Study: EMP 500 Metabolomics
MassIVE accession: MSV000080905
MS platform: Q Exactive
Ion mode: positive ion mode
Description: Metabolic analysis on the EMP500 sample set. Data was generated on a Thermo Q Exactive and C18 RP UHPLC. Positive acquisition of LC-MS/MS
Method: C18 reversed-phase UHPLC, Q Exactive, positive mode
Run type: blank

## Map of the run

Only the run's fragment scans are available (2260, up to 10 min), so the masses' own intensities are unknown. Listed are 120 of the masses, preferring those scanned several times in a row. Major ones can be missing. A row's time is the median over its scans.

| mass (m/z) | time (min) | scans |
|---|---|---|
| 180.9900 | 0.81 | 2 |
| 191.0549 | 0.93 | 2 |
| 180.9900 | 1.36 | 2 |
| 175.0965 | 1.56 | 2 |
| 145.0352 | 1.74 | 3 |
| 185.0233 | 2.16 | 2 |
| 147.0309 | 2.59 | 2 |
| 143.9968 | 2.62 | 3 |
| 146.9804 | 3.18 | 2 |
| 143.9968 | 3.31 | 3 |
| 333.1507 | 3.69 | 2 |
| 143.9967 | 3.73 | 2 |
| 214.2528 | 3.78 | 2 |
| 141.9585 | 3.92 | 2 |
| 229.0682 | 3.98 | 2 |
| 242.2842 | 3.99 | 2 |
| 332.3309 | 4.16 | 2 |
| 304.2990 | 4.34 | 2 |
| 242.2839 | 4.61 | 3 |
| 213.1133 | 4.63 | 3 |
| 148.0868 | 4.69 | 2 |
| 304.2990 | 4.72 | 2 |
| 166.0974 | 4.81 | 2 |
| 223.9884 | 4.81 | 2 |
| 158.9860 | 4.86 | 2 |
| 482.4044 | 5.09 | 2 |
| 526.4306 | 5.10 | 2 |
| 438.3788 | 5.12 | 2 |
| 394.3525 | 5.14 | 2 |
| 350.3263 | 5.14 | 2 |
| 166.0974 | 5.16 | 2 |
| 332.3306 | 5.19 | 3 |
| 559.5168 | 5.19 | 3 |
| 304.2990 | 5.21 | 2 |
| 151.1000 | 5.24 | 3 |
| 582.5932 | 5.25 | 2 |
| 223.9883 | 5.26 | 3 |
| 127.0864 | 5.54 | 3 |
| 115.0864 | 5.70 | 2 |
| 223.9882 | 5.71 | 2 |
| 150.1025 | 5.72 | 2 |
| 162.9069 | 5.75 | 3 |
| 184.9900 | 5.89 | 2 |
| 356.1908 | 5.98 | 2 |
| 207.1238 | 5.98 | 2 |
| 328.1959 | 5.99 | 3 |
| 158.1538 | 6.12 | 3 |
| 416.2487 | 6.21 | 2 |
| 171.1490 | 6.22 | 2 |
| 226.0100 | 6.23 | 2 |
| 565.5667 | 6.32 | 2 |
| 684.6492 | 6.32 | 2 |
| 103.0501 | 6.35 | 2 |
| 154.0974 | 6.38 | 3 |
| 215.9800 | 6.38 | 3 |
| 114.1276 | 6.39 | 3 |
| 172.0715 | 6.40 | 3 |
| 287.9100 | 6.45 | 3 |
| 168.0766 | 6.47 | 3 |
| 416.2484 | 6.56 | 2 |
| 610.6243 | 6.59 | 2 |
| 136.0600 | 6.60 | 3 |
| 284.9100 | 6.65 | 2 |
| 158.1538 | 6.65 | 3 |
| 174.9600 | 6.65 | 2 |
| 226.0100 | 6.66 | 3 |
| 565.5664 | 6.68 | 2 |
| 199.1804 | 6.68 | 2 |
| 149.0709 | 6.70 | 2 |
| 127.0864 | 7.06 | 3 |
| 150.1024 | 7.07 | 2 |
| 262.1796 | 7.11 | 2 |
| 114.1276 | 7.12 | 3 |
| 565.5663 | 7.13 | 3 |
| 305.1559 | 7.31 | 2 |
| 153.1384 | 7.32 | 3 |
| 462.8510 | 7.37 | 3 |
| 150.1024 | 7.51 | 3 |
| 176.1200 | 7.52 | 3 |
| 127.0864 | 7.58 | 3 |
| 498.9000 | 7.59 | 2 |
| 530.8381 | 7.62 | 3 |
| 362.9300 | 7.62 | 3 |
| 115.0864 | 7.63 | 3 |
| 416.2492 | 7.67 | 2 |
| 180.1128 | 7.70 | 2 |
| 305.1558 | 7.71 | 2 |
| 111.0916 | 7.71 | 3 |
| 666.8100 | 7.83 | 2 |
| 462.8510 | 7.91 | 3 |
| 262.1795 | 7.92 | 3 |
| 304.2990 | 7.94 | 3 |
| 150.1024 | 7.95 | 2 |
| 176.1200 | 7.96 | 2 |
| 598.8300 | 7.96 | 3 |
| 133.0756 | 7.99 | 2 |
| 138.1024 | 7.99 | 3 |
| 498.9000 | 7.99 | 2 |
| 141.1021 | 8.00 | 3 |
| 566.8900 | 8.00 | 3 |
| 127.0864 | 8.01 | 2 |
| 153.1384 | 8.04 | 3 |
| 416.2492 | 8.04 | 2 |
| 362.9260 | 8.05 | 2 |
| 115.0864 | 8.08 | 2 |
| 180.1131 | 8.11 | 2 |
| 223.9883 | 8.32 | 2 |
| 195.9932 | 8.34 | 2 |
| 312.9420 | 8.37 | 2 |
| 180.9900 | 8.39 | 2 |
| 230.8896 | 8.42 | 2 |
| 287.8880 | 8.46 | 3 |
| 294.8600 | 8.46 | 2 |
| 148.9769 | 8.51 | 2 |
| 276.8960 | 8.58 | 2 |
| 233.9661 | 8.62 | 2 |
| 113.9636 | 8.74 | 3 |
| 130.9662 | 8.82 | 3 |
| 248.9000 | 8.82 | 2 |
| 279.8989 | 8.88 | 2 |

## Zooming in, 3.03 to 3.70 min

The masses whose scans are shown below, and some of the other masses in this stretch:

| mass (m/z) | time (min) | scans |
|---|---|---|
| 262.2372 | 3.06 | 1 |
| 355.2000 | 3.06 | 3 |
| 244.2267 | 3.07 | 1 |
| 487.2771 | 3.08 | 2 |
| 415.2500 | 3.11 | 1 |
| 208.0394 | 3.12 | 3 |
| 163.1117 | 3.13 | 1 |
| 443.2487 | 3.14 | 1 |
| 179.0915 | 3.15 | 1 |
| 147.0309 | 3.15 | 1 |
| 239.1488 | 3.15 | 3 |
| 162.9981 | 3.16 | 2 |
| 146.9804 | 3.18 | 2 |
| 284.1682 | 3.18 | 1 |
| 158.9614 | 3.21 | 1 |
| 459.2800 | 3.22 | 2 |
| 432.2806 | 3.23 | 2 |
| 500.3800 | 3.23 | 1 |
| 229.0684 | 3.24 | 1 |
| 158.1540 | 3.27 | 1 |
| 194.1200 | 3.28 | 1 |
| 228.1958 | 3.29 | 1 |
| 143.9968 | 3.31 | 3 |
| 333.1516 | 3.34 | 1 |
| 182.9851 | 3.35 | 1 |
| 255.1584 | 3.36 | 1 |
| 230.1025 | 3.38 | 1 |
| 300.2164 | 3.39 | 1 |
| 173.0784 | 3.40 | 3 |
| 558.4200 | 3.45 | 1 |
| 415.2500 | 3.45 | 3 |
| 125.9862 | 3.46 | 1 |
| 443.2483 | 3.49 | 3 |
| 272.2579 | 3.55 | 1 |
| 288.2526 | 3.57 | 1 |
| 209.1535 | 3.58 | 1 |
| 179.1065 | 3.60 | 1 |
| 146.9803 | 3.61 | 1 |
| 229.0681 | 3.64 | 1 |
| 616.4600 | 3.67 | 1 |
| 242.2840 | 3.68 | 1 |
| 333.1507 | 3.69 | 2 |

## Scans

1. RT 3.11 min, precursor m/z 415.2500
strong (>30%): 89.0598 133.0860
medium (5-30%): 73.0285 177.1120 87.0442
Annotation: Ion formula probably C22H39O5S+. This ion alone may not settle the call.
Assigned peaks: 87.0442 C4H7O2+ | 73.0285 C3H5O2+

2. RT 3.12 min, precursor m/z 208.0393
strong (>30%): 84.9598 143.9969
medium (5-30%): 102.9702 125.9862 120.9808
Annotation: Probably not a sample metabolite as such: calcium adduct ion, CaC7H10N3O2+.

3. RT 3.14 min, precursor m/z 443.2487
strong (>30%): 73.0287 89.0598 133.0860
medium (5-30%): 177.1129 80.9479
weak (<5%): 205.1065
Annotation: C19H39O11+; most likely C19H38O11 as [M+H]+. No structure assigned.
Structure candidates for C19H38O11 [M+H]+, most likely first: O=COCCOCCOCCOCCOCCOCCOCCOCCOCCO (in silico), p=0.17 | O=C(O)CCOCCOCCOCCOCCOCCOCCOCCOCCO, p=0.05 | something else, p=0.78
Assigned peaks: 205.1065 C9H17O5+ | 177.1129 C8H17O4+ | 89.0598 C4H9O2+ | 73.0287 C3H5O2+

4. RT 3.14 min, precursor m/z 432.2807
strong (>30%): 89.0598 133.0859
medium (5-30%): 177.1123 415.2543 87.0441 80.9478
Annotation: Likely Nonaethylene glycol, OCCOCCOCCOCCOCCOCCOCCOCCOCCO (C18H38O10, [M+NH4]+). Class: Organooxygen compounds.
Structure candidates for C18H38O10 [M+NH4]+, most likely first: Nonaethylene glycol, OCCOCCOCCOCCOCCOCCOCCOCCOCCO, p=0.87 | something else, p=0.13
Assigned peaks: 415.2543 C18H39O10+ (loss of NH3) | 177.1123 C8H17O4+ (piece *CCOCCOCCOCCO) | 89.0598 C4H9O2+ (piece *CCOCCO) | 87.0441 C4H7O2+

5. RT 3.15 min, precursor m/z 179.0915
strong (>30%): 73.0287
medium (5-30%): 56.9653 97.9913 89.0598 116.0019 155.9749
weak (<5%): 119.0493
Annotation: Ion formula probably C7H15O5+.
Structure candidates for C7H14O5 [M+H]+, most likely first: 2-[2-(2-hydroxyethoxy)ethoxy]ethyl formate, O=COCCOCCOCCO, p=0.40 | something else, p=0.60
Assigned peaks: 89.0598 C4H9O2+ (loss of C3H6O3) | 73.0287 C3H5O2+

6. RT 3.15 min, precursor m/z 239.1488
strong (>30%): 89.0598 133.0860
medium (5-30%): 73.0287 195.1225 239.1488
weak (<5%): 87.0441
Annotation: Likely pentaethylene glycol, OCCOCCOCCOCCOCCO (C10H22O6, [M+H]+). Class: Organooxygen compounds.
Structure candidates for C10H22O6 [M+H]+, most likely first: pentaethylene glycol, OCCOCCOCCOCCOCCO, p=0.88 | something else, p=0.12
Assigned peaks: 239.1488 C10H23O6+ (precursor) | 195.1225 C8H19O5+ (loss of C2H4O) | 89.0598 C4H9O2+ (piece *CCOCCO) | 87.0441 C4H7O2+ | 73.0287 C3H5O2+

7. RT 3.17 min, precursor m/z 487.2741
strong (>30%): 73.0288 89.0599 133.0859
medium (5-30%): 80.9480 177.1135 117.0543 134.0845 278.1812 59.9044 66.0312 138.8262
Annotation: Ion formula probably C21H43O12+.
Structure candidates for C21H42O12 [M+H]+, most likely first: O=COCCOCCOCCOCCOCCOCCOCCOCCOCCOCCO (in silico), p=0.14 | something else, p=0.86
Assigned peaks: 117.0543 C5H9O3+ | 89.0599 C4H9O2+ | 73.0288 C3H5O2+

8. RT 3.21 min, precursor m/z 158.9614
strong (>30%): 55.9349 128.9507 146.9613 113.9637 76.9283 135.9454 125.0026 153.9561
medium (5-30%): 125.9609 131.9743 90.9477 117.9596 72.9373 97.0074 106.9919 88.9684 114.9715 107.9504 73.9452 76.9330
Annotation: Likely salt cluster ion.

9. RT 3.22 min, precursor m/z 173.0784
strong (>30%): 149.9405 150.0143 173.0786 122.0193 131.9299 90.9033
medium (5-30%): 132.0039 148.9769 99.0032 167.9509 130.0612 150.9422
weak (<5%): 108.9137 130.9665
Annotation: Ion formula probably C6H14NaO4+. This scan alone may not settle the call. Some main peaks are unassigned, so the spectrum may be mixed.

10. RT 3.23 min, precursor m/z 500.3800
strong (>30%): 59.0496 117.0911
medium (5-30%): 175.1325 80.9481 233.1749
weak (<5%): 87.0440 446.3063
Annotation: Likely PPG (8), CC(O)COC(C)COC(C)COC(C)COC(C)COC(C)COC(C)COC(C)CO (C24H50O9, [M+NH4]+). Class: Organooxygen compounds.
Structure candidates for C24H50O9 [M+NH4]+, most likely first: PPG (8), CC(O)COC(C)COC(C)COC(C)COC(C)COC(C)COC(C)COC(C)CO, p=0.71 | CC(O)COC(C)COC(C)COC(C)COCC(C)OCC(C)OCC(C)OCC(C)O, p=0.06 | something else, p=0.23
Assigned peaks: 233.1749 C12H25O4+ | 175.1325 C9H19O3+ | 117.0911 C6H13O2+ | 87.0440 C4H7O2+ | 59.0496 C3H7O+

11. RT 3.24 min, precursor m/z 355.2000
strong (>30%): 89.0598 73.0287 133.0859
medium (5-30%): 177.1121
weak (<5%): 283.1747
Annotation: Ranked ion formulas (unconfirmed): C17H33NaO4P+ 0.25. Low-mass fragments fit 89.0598 C4H9O2+, 73.0287 C3H5O2+. Possible markers: 89.0598 (polyethylene glycol unit).

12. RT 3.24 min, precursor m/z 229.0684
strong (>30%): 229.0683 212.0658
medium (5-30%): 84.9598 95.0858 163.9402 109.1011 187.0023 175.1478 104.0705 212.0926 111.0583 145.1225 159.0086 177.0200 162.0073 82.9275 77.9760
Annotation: No annotation.

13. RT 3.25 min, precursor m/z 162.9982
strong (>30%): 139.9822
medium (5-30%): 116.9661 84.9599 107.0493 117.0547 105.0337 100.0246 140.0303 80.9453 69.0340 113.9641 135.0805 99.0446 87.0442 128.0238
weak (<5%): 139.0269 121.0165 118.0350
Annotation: Likely inorganic or metal-containing ion. This scan alone may not settle the call.

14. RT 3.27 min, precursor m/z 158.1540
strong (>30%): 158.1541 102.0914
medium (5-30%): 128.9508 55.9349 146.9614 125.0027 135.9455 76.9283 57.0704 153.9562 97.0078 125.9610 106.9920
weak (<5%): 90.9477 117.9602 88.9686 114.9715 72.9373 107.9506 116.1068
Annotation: C9H20NO+; most likely C9H19NO as [M+H]+. No structure assigned.

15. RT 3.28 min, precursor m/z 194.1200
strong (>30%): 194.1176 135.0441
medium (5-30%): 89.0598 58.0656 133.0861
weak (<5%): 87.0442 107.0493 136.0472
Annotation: C11H16NO2+; most likely C11H15NO2 as [M+H]+. No structure assigned.
Structure candidates for C11H15NO2 [M+H]+, most likely first: Butyl 4-aminobenzoate, CCCCOC(=O)c1ccc(N)cc1, p=0.20 | pentyl pyridine-4-carboxylate, CCCCCOC(=O)c1ccncc1, p=0.04 | something else, p=0.76
Assigned peaks: 194.1176 C11H16NO2+ (precursor) | 135.0441 C8H7O2+ (loss of C3H9N) | 107.0493 C7H7O+ (loss of C4H9NO) | 87.0442 C4H7O2+ | 58.0656 C3H8N+

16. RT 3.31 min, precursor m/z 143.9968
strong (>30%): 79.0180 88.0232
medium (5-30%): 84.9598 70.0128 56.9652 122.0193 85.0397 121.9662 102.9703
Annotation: Low-mass fragments fit 79.0180 C5H3O+.

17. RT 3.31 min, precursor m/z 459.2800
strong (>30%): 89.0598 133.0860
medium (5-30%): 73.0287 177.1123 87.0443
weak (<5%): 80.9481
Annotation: Tentatively decaethylene glycol, OCCOCCOCCOCCOCCOCCOCCOCCOCCOCCO (C20H42O11, [M+H]+). Class: Organooxygen compounds.
Structure candidates for C20H42O11 [M+H]+, most likely first: decaethylene glycol, OCCOCCOCCOCCOCCOCCOCCOCCOCCOCCO, p=0.66 | something else, p=0.34
Assigned peaks: 177.1123 C8H17O4+ | 89.0598 C4H9O2+ | 87.0443 C4H7O2+ | 73.0287 C3H5O2+

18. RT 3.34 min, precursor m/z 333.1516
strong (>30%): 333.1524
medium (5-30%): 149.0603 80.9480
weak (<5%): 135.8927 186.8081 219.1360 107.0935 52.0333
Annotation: Ion formula probably C13H26NaO8+. This ion alone may not settle the call.

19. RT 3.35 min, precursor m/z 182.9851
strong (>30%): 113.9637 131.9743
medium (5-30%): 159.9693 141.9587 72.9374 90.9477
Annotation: Likely inorganic or metal-containing ion.

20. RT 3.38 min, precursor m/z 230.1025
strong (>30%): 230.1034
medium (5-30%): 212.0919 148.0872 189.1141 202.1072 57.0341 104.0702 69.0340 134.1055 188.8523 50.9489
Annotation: The ion is C10H16NO5+. This scan alone may not settle the call.
Assigned peaks: 230.1034 C10H16NO5+ (precursor) | 212.0919 C10H14NO4+ (loss of H2O) | 202.1072 C9H16NO4+ (loss of CO) | 104.0702 C4H10NO2+ | 69.0340 C4H5O+ | 57.0341 C3H5O+

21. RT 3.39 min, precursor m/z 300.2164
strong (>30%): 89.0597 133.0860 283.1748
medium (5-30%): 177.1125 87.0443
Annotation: C16H30NO4+; most likely C16H26O4 as [M+NH4]+. No structure assigned. This scan alone may not settle the call.
Assigned peaks: 87.0443 C4H7O2+

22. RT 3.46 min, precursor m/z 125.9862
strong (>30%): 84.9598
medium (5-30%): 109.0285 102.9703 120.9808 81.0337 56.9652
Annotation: Probably not a sample metabolite as such: calcium adduct ion, CaC3H4NO2+.

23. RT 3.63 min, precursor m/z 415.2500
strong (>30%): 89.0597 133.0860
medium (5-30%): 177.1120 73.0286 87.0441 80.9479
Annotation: Ranked ion formulas (unconfirmed): C22H39O5S+ 0.66. Top candidate: [M+H]+ of C22H38O5S. If C22H39O5S+: assigned ions: 87.0441 C4H7O2+, 73.0286 C3H5O2+.

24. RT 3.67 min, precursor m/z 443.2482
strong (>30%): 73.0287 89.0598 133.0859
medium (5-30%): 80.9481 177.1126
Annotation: C19H39O11+; most likely C19H38O11 as [M+H]+. No structure assigned.
Structure candidates for C19H38O11 [M+H]+, most likely first: O=COCCOCCOCCOCCOCCOCCOCCOCCOCCO (in silico), p=0.17 | O=C(O)CCOCCOCCOCCOCCOCCOCCOCCOCCO, p=0.05 | something else, p=0.78
Assigned peaks: 177.1126 C8H17O4+ | 89.0598 C4H9O2+ | 73.0287 C3H5O2+

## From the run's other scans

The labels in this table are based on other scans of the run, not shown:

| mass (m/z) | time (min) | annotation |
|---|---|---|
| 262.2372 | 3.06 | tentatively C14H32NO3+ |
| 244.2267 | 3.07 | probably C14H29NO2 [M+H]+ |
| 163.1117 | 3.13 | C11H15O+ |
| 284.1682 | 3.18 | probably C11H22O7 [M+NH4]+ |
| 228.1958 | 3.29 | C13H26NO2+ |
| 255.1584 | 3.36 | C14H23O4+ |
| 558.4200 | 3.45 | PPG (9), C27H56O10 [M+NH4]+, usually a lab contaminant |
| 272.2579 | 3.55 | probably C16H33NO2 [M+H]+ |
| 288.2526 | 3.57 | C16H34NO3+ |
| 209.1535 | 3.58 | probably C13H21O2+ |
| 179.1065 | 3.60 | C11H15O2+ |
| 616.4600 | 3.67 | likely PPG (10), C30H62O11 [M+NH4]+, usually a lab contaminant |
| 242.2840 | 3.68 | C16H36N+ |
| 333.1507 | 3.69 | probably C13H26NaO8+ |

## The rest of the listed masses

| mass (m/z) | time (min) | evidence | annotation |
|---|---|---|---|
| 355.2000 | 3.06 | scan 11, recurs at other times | unassigned (perhaps background, or a peak's tail) |
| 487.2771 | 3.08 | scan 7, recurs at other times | tentatively C21H43O12+ (perhaps background, or a peak's tail) |
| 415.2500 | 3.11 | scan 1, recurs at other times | tentatively C22H39O5S+ (perhaps background, or a peak's tail) |
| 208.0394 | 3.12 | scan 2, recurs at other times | probably a calcium adduct ion (perhaps background, or a peak's tail) |
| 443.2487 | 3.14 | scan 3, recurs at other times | probably C19H38O11 [M+H]+ (perhaps background, or a peak's tail) |
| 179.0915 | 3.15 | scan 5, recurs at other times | tentatively C7H15O5+ (perhaps background, or a peak's tail) |
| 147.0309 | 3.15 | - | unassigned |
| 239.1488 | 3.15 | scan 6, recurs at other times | likely pentaethylene glycol, C10H22O6 [M+H]+, usually a lab contaminant (perhaps background, or a peak's tail) |
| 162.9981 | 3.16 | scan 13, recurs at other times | probably an inorganic or metal-containing ion (perhaps background, or a peak's tail) |
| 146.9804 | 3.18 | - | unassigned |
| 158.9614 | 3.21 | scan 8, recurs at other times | probably a salt cluster ion (perhaps background, or a peak's tail) |
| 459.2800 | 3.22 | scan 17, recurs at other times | tentatively decaethylene glycol, C20H42O11 [M+H]+, usually a lab contaminant (perhaps background, or a peak's tail) |
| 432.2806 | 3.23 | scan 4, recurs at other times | likely Nonaethylene glycol, C18H38O10 [M+NH4]+, usually a lab contaminant (perhaps background, or a peak's tail) |
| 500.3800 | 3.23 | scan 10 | likely PPG (8), C24H50O9 [M+NH4]+, usually a lab contaminant |
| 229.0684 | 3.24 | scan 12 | unassigned |
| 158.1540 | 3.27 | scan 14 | probably C9H19NO [M+H]+ |
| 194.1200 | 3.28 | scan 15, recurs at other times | probably C11H15NO2 [M+H]+ (perhaps background, or a peak's tail) |
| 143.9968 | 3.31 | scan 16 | unassigned |
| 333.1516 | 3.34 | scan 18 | tentatively C13H26NaO8+ |
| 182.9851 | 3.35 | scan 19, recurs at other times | probably an inorganic or metal-containing ion (perhaps background, or a peak's tail) |
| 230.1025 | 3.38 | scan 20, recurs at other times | probably C10H16NO5+ (perhaps background, or a peak's tail) |
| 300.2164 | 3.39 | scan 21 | probably C16H26O4 [M+NH4]+ |
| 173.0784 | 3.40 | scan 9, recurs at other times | tentatively C6H14NaO4+ (the spectrum may be mixed) (perhaps background, or a peak's tail) |
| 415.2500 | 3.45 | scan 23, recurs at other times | unassigned (perhaps background, or a peak's tail) |
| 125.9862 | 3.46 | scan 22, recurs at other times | probably a calcium adduct ion (perhaps background, or a peak's tail) |
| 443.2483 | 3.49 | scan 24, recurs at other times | probably C19H38O11 [M+H]+ (perhaps background, or a peak's tail) |
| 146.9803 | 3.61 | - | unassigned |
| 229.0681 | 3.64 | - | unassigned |